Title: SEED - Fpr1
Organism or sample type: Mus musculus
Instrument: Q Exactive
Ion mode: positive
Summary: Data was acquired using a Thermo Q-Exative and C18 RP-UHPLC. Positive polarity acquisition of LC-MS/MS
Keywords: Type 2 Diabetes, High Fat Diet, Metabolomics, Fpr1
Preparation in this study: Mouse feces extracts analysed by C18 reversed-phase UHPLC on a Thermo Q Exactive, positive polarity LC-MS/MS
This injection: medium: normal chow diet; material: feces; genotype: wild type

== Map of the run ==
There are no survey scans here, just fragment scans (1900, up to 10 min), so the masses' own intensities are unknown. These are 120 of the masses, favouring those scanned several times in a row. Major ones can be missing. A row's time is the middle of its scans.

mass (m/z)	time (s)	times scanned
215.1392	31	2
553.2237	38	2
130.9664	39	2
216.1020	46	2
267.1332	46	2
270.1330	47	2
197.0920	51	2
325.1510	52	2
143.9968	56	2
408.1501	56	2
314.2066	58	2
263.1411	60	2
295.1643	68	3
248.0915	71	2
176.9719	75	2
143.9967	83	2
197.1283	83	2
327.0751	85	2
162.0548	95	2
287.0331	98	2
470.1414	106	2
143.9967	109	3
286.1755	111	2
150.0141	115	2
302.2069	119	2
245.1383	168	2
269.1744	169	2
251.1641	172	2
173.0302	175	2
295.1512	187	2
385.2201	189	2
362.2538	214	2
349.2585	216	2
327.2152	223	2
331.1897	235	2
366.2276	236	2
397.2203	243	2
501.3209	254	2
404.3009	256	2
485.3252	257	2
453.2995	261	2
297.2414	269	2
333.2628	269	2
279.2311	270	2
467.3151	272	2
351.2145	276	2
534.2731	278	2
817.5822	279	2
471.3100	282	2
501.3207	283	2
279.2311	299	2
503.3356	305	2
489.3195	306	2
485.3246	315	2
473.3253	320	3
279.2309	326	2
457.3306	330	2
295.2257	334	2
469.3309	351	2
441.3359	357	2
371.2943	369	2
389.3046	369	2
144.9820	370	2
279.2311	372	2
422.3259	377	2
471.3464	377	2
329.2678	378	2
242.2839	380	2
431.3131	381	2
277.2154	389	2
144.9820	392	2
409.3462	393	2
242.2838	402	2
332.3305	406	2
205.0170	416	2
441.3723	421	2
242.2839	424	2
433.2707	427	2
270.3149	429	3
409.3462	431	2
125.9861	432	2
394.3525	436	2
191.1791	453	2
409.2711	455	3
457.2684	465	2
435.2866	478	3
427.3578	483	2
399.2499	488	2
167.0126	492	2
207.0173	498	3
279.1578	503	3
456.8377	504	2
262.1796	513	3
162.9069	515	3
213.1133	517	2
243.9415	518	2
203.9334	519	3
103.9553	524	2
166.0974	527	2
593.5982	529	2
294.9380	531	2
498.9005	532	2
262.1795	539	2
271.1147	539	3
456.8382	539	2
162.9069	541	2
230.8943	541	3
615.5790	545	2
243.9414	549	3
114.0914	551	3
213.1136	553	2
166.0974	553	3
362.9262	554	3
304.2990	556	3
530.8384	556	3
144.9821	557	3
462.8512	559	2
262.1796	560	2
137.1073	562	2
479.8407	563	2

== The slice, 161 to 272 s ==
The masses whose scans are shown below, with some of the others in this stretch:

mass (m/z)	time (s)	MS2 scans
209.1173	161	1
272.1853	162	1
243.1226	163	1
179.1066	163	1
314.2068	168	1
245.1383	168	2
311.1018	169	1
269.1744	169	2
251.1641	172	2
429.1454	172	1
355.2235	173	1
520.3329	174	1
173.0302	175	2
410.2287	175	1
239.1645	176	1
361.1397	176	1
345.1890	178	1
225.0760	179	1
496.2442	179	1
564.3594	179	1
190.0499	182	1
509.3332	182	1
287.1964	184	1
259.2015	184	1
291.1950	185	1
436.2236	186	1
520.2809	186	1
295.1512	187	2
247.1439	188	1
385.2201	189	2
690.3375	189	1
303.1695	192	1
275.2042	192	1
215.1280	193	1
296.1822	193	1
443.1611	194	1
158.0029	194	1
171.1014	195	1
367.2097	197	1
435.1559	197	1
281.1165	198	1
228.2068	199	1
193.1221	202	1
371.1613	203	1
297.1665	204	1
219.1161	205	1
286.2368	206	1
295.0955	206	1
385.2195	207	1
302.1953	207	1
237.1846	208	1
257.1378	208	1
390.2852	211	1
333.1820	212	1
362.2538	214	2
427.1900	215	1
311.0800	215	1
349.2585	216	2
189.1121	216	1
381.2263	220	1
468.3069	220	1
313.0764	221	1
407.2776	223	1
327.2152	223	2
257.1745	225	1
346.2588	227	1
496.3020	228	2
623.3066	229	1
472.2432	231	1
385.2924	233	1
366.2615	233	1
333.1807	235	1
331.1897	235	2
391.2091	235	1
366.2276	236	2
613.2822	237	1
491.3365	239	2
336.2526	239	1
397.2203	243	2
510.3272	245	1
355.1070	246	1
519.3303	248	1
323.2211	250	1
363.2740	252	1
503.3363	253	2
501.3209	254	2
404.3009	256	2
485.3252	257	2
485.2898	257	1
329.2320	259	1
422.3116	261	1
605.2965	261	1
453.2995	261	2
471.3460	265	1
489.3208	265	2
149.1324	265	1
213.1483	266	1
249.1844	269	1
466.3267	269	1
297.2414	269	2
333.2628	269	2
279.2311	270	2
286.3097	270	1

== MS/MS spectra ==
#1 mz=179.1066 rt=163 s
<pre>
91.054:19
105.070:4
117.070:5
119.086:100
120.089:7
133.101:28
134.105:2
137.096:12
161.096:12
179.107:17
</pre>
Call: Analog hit: 3-hydroxy-4,6-nonadienoic acid | CCC=CC=CC(O)CC(=O)O | [M+H-H2O]+ | delta +26.0157 | +C2H2. That gives C11H15O2+. Likely change: C2H2 more (two carbons and a double bond). The scaffold is a hypothesis.
Fragment ions:
- 91.054: C7H7+ loss of C4H8O2
- 105.070: C8H9+ loss of C3H6O2
- 117.070: C9H9+ loss of C2H6O2
- 119.086: C9H11+ loss of C2H4O2
- 133.101: C10H13+ loss of CH2O2
- 137.096: C9H13O+ loss of C2H2O
- 161.096: C11H13O+ loss of H2O
- 179.107: C11H15O2+ (precursor)

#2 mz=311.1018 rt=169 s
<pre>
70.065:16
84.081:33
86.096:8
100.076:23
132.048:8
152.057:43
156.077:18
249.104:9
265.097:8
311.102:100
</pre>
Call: Ion formula probably C17H15N2O4+. This spectrum alone may not be enough to confirm it.

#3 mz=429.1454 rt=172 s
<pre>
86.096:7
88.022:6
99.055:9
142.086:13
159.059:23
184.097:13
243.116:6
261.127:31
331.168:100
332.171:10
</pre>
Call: C15H30N2O8PS+; most likely C15H29N2O8PS as [M+H]+. No structure assigned.
Chance of each structure for C15H29N2O8PS [M+H]+:
- butanoyl-4'-phosphopantetheine, CCCC(=O)SCCNC(=O)CCNC(=O)C(O)C(C)(C)COP(=O)(O)O (0.48)
- none of these (0.52)
Fragment ions:
- 86.096: C5H12N+
- 88.022: C3H6NS+
- 99.055: C4H7N2O+
- 142.086: C7H12NO2+
- 159.059: C6H11N2OS+
- 184.097: C9H14NO3+
- 243.116: C11H19N2O2S+
- 261.127: C11H21N2O3S+
- 331.168: C15H27N2O4S+ loss of H3PO4

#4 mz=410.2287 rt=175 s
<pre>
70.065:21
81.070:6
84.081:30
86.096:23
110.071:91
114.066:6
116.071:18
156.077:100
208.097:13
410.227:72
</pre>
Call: Ion formula probably C20H32N3O6+.
Fragment ions:
- 70.065: C4H8N+
- 81.070: C6H9+
- 84.081: C5H10N+
- 86.096: C5H12N+
- 110.071: C5H8N3+
- 114.066: C4H8N3O+
- 116.071: C5H10NO2+
- 156.077: C6H10N3O2+
- 208.097: C11H14NO3+
- 410.227: C20H32N3O6+ (precursor)

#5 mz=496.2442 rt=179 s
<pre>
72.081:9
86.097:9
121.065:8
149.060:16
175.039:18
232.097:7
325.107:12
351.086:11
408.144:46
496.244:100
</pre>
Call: C27H34N3O6+; most likely C27H33N3O6 as [M+H]+. No structure assigned.
Chance of each structure for C27H33N3O6 [M+H]+:
- COc1ccc2cc1Oc1cc(cc(OC)c1O)C=CC(=O)NCCCCNCCCNC(=O)C=C2 (0.07)
- COc1cc2ccc1Oc1cc(cc(OC)c1O)C=CC(=O)NCCCCNCCCNC(=O)C=C2 (in silico) (0.05)
- COc1c2ccc(c1OC)Oc1cc(ccc1O)C=CC(=O)NCCCNCCCCNC(=O)C=C2 (0.04)
- none of these (0.84)
Fragment ions:
- 72.081: C4H10N+
- 86.097: C5H12N+
- 121.065: C8H9O+
- 149.060: C9H9O2+
- 175.039: C10H7O3+
- 232.097: C13H14NO3+
- 325.107: C19H17O5+
- 351.086: C20H15O6+
- 408.144: C23H22NO6+ loss of C4H12N2
- 496.244: C27H34N3O6+ (precursor)

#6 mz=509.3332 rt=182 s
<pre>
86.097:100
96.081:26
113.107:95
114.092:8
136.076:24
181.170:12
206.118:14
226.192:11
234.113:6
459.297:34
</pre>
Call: By mass alone: 136.076 C8H10NO+, 114.092 C6H12NO+, 113.107 C6H13N2+, 96.081 C6H10N+, 86.097 C5H12N+. Ranked ion formulas (unconfirmed): C26H45N4O6+, score 0.16. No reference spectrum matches.

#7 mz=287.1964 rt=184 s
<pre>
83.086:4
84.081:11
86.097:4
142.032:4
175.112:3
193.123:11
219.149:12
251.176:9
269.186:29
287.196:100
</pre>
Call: Ion formula probably C14H27N2O4+.
Fragment ions:
- 83.086: C6H11+
- 84.081: C5H10N+
- 86.097: C5H12N+
- 175.112: C12H15O+
- 193.123: C12H17O2+
- 219.149: C13H19N2O+
- 251.176: C14H23N2O2+ loss of 2 H2O
- 269.186: C14H25N2O3+ loss of H2O
- 287.196: C14H27N2O4+ (precursor)

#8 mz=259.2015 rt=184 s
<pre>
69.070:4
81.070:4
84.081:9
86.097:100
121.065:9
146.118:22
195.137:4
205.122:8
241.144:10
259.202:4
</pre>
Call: C13H27N2O3+; most likely C13H26N2O3 as [M+H]+. No structure assigned.
Chance of each structure for C13H26N2O3 [M+H]+:
- Leu-leu-ome, COC(=O)C(CC(C)C)NC(=O)C(N)CC(C)C (0.10)
- none of these (0.90)
Fragment ions:
- 81.070: C6H9+
- 84.081: C5H10N+
- 86.097: C5H12N+
- 121.065: C8H9O+
- 146.118: C7H16NO2+
- 259.202: C13H27N2O3+ (precursor)

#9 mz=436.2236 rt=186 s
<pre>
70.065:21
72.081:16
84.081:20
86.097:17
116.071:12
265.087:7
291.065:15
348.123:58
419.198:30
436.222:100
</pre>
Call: C25H30N3O4+; most likely C25H29N3O4 as [M+H]+. No structure assigned.
Chance of each structure for C25H29N3O4 [M+H]+:
- Cadabicine, O=C1C=Cc2ccc(O)c(c2)Oc2ccc(cc2)C=CC(=O)NCCCNCCCCN1 (0.22)
- O=C1C=Cc2ccc(cc2)Oc2cc(ccc2O)C=CC(=O)NCCCNCCCCN1 (in silico) (0.06)
- none of these (0.72)
Fragment ions:
- 70.065: C4H8N+
- 72.081: C4H10N+
- 84.081: C5H10N+
- 86.097: C5H12N+
- 116.071: C5H10NO2+
- 265.087: C17H13O3+
- 291.065: C18H11O4+
- 348.123: C21H18NO4+ loss of C4H12N2
- 419.198: C25H27N2O4+ loss of NH3
- 436.222: C25H30N3O4+ (precursor)

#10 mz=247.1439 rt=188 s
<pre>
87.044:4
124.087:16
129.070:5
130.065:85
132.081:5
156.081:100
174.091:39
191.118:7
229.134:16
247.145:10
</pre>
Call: Composition C14H19N2O2+; not identified further.
Fragment ions:
- 87.044: C4H7O2+
- 129.070: C10H9+
- 130.065: C9H8N+
- 132.081: C9H10N+
- 156.081: C11H10N+ loss of C3H9NO2
- 174.091: C11H12NO+ loss of C3H7NO
- 191.118: C11H15N2O+ loss of C3H4O
- 229.134: C14H17N2O+ loss of H2O
- 247.145: C14H19N2O2+ (precursor)

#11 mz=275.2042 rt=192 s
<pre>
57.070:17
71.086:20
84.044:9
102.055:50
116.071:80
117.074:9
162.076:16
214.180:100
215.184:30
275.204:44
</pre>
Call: C14H28NO4+; most likely C14H27NO4 as [M+H]+. No structure assigned. What was isolated is the M+1 isotope of that ion.

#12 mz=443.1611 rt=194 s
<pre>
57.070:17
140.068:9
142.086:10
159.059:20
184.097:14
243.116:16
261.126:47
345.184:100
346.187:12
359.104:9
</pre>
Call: C16H32N2O8PS+; most likely C16H31N2O8PS as [M+H]+. No structure assigned.
Fragment ions:
- 57.070: C4H9+
- 142.086: C7H12NO2+
- 159.059: C6H11N2OS+
- 184.097: C9H14NO3+
- 345.184: C16H29N2O4S+ loss of H3PO4
- 359.104: C11H24N2O7PS+ loss of C5H8O

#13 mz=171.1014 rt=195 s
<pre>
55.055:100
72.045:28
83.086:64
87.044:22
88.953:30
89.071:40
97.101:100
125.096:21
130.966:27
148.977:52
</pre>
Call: Composition C9H15O3+; not identified further.
Fragment ions:
- 55.055: C4H7+
- 83.086: C6H11+ loss of C3H4O3
- 87.044: C4H7O2+ loss of C5H8O
- 97.101: C7H13+ loss of C2H2O3
- 125.096: C8H13O+ loss of CH2O2

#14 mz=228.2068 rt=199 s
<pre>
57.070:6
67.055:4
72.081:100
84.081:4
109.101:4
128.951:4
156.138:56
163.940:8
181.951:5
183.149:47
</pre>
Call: Composition C12H26N3O+; not identified further.
Fragment ions:
- 57.070: C4H9+
- 72.081: C4H10N+
- 109.101: C8H13+
- 156.138: C9H18NO+ loss of C3H8N2
- 183.149: C10H19N2O+ loss of C2H7N

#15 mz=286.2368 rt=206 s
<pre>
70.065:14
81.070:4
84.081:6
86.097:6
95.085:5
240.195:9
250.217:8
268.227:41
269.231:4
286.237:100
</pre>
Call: C16H32NO3+; most likely C16H31NO3 as [M+H]+. No structure assigned.
Chance of each structure for C16H31NO3 [M+H]+:
- CC1NC(CCCCCCCCCC(=O)O)CCC1O (in silico) (0.13)
- none of these (0.87)
Fragment ions:
- 70.065: C4H8N+
- 81.070: C6H9+
- 84.081: C5H10N+
- 86.097: C5H12N+
- 95.085: C7H11+
- 240.195: C14H26NO2+ loss of C2H6O
- 250.217: C16H28NO+ loss of 2 H2O
- 268.227: C16H30NO2+ loss of H2O
- 286.237: C16H32NO3+ (precursor)

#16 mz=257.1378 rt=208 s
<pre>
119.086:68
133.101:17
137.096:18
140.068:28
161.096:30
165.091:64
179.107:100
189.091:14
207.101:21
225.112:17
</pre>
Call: Composition C13H21O5+; not identified further.
Fragment ions:
- 119.086: C9H11+
- 133.101: C10H13+
- 137.096: C9H13O+
- 161.096: C11H13O+
- 165.091: C10H13O2+ loss of C3H8O3
- 179.107: C11H15O2+ loss of C2H6O3
- 189.091: C12H13O2+
- 207.101: C12H15O3+
- 225.112: C12H17O4+ loss of CH4O

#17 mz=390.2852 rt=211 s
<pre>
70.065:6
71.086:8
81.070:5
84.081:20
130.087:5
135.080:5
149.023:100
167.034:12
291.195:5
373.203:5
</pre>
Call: Composition C20H40NO6+; not identified further. Another ion of the same compound would help confirm this.
Fragment ions:
- 70.065: C4H8N+
- 71.086: C5H11+
- 81.070: C6H9+
- 84.081: C5H10N+
- 130.087: C6H12NO2+
- 135.080: C9H11O+
- 149.023: C8H5O3+
- 167.034: C8H7O4+
- 291.195: C18H27O3+

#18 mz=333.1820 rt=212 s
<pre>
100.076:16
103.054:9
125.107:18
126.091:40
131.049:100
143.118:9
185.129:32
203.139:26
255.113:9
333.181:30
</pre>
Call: C18H25N2O4+; most likely C18H24N2O4 as [M+H]+. No structure assigned.
Fragment ions:
- 100.076: C5H10NO+
- 103.054: C8H7+
- 125.107: C7H13N2+
- 126.091: C7H12NO+
- 131.049: C9H7O+
- 143.118: C7H15N2O+
- 185.129: C9H17N2O2+
- 203.139: C9H19N2O3+
- 255.113: C15H15N2O2+
- 333.181: C18H25N2O4+ (precursor)

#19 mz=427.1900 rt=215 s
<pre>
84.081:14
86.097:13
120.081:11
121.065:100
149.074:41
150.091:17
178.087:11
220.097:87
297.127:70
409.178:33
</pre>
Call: C20H31N2O6S+; most likely C20H30N2O6S as [M+H]+. No structure assigned.
Fragment ions:
- 84.081: C5H10N+
- 86.097: C5H12N+
- 120.081: C8H10N+
- 121.065: C8H9O+
- 149.074: C5H13N2OS+
- 150.091: C9H12NO+
- 178.087: C10H12NO2+
- 220.097: C12H14NO3+
- 297.127: C14H21N2O3S+
- 409.178: C20H29N2O5S+ loss of H2O

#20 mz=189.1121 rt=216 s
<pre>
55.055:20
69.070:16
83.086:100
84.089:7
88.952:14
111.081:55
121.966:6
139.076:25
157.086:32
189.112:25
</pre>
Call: Composition C9H17O4+; not identified further.
Fragment ions:
- 55.055: C4H7+
- 69.070: C5H9+
- 83.086: C6H11+
- 111.081: C7H11O+ loss of C2H6O3
- 139.076: C8H11O2+
- 157.086: C8H13O3+ loss of CH4O
- 189.112: C9H17O4+ (precursor)

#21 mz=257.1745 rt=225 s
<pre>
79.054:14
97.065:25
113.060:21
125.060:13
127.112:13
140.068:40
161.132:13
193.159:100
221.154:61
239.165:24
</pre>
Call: C14H25O4+; most likely C14H24O4 as [M+H]+. No structure assigned.
Fragment ions:
- 79.054: C6H7+
- 97.065: C6H9O+
- 113.060: C6H9O2+
- 125.060: C7H9O2+
- 127.112: C8H15O+
- 161.132: C12H17+
- 193.159: C13H21O+ loss of CH2O2 + H2O
- 221.154: C14H21O2+ loss of 2 H2O
- 239.165: C14H23O3+ loss of H2O

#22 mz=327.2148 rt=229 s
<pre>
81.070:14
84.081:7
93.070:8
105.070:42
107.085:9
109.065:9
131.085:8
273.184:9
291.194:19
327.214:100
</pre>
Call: Precursor loses 2 H2O to 291.194, 3 H2O to 273.184. By mass alone: 131.085 C10H11+, 109.065 C7H9O+, 107.085 C8H11+, 105.070 C8H9+, 93.070 C7H9+, 84.081 C5H10N+, 81.070 C6H9+. No confident formula. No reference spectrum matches.

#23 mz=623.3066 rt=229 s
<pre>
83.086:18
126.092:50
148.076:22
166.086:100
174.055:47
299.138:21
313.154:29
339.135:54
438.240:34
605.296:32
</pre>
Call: C33H43N4O8+; most likely C33H42N4O8 as [M+H]+. No structure assigned.
Fragment ions:
- 83.086: C6H11+
- 126.092: C7H12NO+
- 148.076: C9H10NO+
- 166.086: C9H12NO2+
- 174.055: C10H8NO2+
- 299.138: C17H19N2O3+
- 313.154: C18H21N2O3+
- 339.135: C19H19N2O4+
- 438.240: C25H32N3O4+
- 605.296: C33H41N4O7+ loss of H2O

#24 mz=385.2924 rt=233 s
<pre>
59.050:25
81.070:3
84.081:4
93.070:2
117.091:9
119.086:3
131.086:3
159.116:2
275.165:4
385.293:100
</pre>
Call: By mass alone: 159.116 C12H15+, 131.086 C10H11+, 119.086 C9H11+, 117.091 C6H13O2+, 93.070 C7H9+, 84.081 C5H10N+, 81.070 C6H9+, 59.050 C3H7O+. No confident formula. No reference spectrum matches.

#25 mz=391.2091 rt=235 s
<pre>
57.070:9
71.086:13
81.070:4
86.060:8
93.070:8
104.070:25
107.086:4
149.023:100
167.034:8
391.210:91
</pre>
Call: C20H32NaO6+; most likely C20H32O6 as [M+Na]+. No structure assigned.
Fragment ions:
- 57.070: C4H9+
- 71.086: C5H11+
- 93.070: C7H9+
- 149.023: C8H5O3+
- 167.034: C8H7O4+
- 391.210: C20H32NaO6+ (precursor)

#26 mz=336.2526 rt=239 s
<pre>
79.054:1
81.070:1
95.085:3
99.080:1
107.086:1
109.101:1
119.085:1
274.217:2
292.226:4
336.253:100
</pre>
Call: Composition C20H34NO3+; not identified further.
Chance of each structure for C20H30O3 [M+NH4]+:
- Steviol, C=C1CC23CCC4C(C)(C(=O)O)CCCC4(C)C2CCC1(O)C3 (0.20)
- none of these (0.80)
Fragment ions:
- 79.054: C6H7+
- 81.070: C6H9+
- 95.085: C7H11+
- 99.080: C6H11O+
- 107.086: C8H11+
- 109.101: C8H13+
- 119.085: C9H11+
- 274.217: C18H28NO+ loss of C2H6O2
- 292.226: C18H30NO2+ loss of C2H4O
- 336.253: C20H34NO3+ (precursor)

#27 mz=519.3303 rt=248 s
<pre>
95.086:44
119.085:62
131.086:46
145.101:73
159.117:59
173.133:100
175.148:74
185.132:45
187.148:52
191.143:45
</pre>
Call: C30H47O7+; most likely C30H46O7 as [M+H]+. No structure assigned.
Fragment ions:
- 95.086: C7H11+
- 119.085: C9H11+
- 131.086: C10H11+
- 145.101: C11H13+
- 159.117: C12H15+
- 173.133: C13H17+
- 175.148: C13H19+
- 185.132: C14H17+
- 187.148: C14H19+
- 191.143: C13H19O+

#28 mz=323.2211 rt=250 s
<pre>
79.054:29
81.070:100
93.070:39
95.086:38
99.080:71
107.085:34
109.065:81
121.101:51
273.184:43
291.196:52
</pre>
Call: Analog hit: FA 18:3;O2 | [M+H-H2O]+ | delta +30.0106 | +CH2O. Ion formula C19H31O4+. The formula is firmer than the structure.
Fragment ions:
- 79.054: C6H7+
- 81.070: C6H9+
- 93.070: C7H9+
- 95.086: C7H11+
- 99.080: C6H11O+
- 107.085: C8H11+
- 109.065: C7H9O+
- 121.101: C9H13+

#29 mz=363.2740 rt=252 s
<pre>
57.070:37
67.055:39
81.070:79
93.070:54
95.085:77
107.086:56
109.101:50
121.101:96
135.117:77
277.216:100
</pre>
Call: C19H39O6+; most likely C19H38O6 as [M+H]+. No structure assigned. Likely class: Fatty Acyls.
Fragment ions:
- 57.070: C4H9+
- 67.055: C5H7+
- 81.070: C6H9+
- 93.070: C7H9+
- 95.085: C7H11+
- 107.086: C8H11+
- 109.101: C8H13+
- 121.101: C9H13+
- 135.117: C10H15+
- 277.216: C18H29O2+

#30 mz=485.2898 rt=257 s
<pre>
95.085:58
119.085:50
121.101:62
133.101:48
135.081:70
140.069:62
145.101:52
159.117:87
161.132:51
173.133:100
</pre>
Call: Composition C29H41O6+; not identified further.
Fragment ions:
- 95.085: C7H11+
- 119.085: C9H11+
- 121.101: C9H13+
- 133.101: C10H13+
- 135.081: C9H11O+
- 145.101: C11H13+
- 159.117: C12H15+
- 161.132: C12H17+
- 173.133: C13H17+

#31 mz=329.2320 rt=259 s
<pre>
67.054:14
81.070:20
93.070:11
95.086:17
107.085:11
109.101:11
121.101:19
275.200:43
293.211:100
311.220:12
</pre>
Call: Composition C18H33O5+; not identified further.
Fragment ions:
- 67.054: C5H7+
- 81.070: C6H9+
- 93.070: C7H9+
- 95.086: C7H11+
- 107.085: C8H11+
- 109.101: C8H13+
- 121.101: C9H13+
- 275.200: C18H27O2+ loss of 3 H2O
- 293.211: C18H29O3+ loss of 2 H2O

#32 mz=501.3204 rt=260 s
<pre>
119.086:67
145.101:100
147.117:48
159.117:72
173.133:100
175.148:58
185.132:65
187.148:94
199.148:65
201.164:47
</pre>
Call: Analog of Bridgesigenin A (CC1(CO)CC2C3=CCC4C5(C)CCC(O)C(C)(C)C5CCC4(C)C3(C)C3CC2(CC1O)C(=O)O3); mass difference +13.9793, +O -H2. So [M+H]+ of C30H44O6. The link is tentative.
Fragment ions:
- 119.086: C9H11+
- 145.101: C11H13+
- 147.117: C11H15+
- 159.117: C12H15+
- 173.133: C13H17+
- 175.148: C13H19+
- 185.132: C14H17+
- 187.148: C14H19+
- 199.148: C15H19+
- 201.164: C15H21+

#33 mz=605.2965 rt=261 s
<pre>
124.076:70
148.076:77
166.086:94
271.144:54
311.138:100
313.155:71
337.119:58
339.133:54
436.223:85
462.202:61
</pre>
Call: C33H41N4O7+; most likely C33H40N4O7 as [M+H]+. No structure assigned. Likely class: Tetrapyrroles and derivatives.
Fragment ions:
- 124.076: C7H10NO+
- 148.076: C9H10NO+
- 166.086: C9H12NO2+
- 271.144: C16H19N2O2+
- 311.138: C18H19N2O3+
- 313.155: C18H21N2O3+
- 337.119: C19H17N2O4+
- 339.133: C19H19N2O4+
- 436.223: C25H30N3O4+
- 462.202: C26H28N3O5+

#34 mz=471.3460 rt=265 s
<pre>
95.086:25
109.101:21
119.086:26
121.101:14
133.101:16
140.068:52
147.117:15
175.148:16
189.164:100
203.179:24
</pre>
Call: C30H47O4+; most likely C30H46O4 as [M+H]+. No structure assigned. Likely class: Prenol lipids. This scan alone may not settle the call.
Fragment ions:
- 95.086: C7H11+
- 109.101: C8H13+
- 119.086: C9H11+
- 121.101: C9H13+
- 133.101: C10H13+
- 147.117: C11H15+
- 175.148: C13H19+
- 189.164: C14H21+
- 203.179: C15H23+

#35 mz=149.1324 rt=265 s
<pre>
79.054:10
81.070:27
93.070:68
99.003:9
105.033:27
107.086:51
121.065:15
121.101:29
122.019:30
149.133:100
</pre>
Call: Composition C11H17+; not identified further.
Fragment ions:
- 79.054: C6H7+ loss of C5H10
- 81.070: C6H9+ loss of C5H8
- 93.070: C7H9+ loss of C4H8
- 107.086: C8H11+ loss of C3H6
- 121.101: C9H13+ loss of C2H4
- 149.133: C11H17+ (precursor)

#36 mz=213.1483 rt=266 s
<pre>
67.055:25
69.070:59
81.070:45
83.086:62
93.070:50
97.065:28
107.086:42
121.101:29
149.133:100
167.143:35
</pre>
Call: Neutral formula C12H22O4 ([M+H-H2O]+); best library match Dodecanedioic acid, SMILES O=C(O)CCCCCCCCCCC(=O)O. Chain, branch and double-bond positions are not determined.
Fragment ions:
- 67.055: C5H7+
- 69.070: C5H9+
- 81.070: C6H9+
- 83.086: C6H11+
- 93.070: C7H9+
- 97.065: C6H9O+
- 107.086: C8H11+
- 121.101: C9H13+ loss of C3H8O3
- 149.133: C11H17+ loss of CH2O2 + H2O
- 167.143: C11H19O+ loss of CH2O2

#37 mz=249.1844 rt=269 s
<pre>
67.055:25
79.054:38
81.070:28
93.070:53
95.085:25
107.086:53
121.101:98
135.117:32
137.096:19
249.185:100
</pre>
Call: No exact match. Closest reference: FA 18:3;O ([M+H-H2O]+ 277.2162), shifted by -28.0313 (-C2H4). That gives C16H25O2+. The link is tentative.
Fragment ions:
- 67.055: C5H7+
- 79.054: C6H7+
- 81.070: C6H9+
- 93.070: C7H9+
- 95.085: C7H11+
- 107.086: C8H11+
- 121.101: C9H13+
- 135.117: C10H15+
- 137.096: C9H13O+
- 249.185: C16H25O2+ (precursor)

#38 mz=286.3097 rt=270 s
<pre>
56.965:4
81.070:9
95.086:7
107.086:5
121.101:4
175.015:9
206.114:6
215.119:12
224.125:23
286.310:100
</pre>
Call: By mass alone: 81.070 C6H9+. No confident formula. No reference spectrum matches.

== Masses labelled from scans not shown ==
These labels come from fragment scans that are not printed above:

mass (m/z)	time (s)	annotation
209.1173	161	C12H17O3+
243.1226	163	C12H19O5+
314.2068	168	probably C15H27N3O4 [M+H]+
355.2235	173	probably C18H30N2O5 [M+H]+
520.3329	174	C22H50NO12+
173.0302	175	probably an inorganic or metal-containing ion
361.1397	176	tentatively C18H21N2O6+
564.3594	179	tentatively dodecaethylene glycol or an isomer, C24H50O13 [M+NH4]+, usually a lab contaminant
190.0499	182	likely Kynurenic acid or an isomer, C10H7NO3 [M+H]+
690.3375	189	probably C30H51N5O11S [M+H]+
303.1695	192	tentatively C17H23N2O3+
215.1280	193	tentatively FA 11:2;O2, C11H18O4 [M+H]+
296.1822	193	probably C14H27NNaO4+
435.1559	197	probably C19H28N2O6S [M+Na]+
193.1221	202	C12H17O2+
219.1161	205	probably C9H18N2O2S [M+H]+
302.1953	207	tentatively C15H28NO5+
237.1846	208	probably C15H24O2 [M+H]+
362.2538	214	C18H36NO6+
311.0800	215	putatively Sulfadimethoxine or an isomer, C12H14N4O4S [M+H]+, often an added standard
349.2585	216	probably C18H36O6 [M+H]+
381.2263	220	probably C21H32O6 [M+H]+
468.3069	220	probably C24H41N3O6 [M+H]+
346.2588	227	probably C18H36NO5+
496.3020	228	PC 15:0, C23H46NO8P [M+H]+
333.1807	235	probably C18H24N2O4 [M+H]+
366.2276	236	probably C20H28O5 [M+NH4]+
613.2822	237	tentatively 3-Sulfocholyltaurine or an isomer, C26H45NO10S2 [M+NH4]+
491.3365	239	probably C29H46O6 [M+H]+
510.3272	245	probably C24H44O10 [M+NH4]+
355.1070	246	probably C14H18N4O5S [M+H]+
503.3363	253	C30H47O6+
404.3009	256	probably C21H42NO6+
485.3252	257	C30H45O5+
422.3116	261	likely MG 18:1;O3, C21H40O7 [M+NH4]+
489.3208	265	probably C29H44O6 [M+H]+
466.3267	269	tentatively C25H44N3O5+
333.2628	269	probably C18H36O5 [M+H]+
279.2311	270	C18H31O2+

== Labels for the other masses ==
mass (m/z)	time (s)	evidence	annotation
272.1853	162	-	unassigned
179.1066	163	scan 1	C11H15O2+
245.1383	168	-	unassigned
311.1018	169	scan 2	tentatively C17H15N2O4+
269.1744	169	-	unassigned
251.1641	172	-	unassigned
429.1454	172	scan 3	probably C15H29N2O8PS [M+H]+
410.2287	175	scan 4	tentatively C20H32N3O6+
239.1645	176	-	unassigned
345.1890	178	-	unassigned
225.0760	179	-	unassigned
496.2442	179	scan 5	probably C27H33N3O6 [M+H]+
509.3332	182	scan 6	unassigned
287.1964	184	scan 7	tentatively C14H27N2O4+
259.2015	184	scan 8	probably C13H26N2O3 [M+H]+
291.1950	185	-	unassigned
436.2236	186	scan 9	probably C25H29N3O4 [M+H]+
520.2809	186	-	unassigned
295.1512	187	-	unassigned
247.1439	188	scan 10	C14H19N2O2+
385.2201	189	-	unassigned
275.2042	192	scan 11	perhaps an isotope peak of C14H28NO4+
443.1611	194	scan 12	probably C16H31N2O8PS [M+H]+
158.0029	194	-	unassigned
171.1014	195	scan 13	C9H15O3+
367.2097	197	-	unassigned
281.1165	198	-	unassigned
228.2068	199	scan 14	C12H26N3O+
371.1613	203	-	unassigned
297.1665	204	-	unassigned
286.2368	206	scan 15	probably C16H31NO3 [M+H]+
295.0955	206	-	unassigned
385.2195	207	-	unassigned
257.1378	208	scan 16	C13H21O5+
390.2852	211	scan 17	probably C20H40NO6+
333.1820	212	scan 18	probably C18H24N2O4 [M+H]+
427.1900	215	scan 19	probably C20H30N2O6S [M+H]+
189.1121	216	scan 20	C9H17O4+
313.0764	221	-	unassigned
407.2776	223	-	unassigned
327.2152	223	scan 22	unassigned
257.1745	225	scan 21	probably C14H24O4 [M+H]+
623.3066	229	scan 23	probably C33H42N4O8 [M+H]+
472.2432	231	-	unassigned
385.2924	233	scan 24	unassigned
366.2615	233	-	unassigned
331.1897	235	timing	probably [M+H-H2O]+ of the molecule that gives 366.2276 (C20H28O5)
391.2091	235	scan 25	probably C20H32O6 [M+Na]+
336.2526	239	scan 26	C20H34NO3+
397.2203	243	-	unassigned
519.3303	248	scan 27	probably C30H46O7 [M+H]+
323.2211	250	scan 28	C19H31O4+
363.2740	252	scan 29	probably C19H38O6 [M+H]+
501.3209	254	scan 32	probably C30H44O6 [M+H]+
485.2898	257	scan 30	C29H41O6+
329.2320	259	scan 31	C18H33O5+
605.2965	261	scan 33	probably C33H40N4O7 [M+H]+
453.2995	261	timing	probably [M+H-2H2O]+ of the molecule that gives 489.3208 (C29H44O6)
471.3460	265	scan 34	probably C30H46O4 [M+H]+
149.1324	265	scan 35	C11H17+
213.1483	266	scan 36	putatively Dodecanedioic acid or an isomer, C12H22O4 [M+H-H2O]+
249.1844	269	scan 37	C16H25O2+
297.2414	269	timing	probably [M+H-2H2O]+ of the molecule that gives 333.2628 (C18H36O5)
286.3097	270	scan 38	unassigned

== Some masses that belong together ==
- At 236 s, 2 masses probably come from one molecule, C20H28O5: 366.2276 [M+NH4]+ and 331.1897 [M+H-H2O]+.
- At 265 s, 2 masses probably come from one molecule, C29H44O6: 489.3208 [M+H]+ and 453.2995 [M+H-2H2O]+.
- At 269 s, 2 masses probably come from one molecule, C18H36O5: 333.2628 [M+H]+ and 297.2414 [M+H-2H2O]+.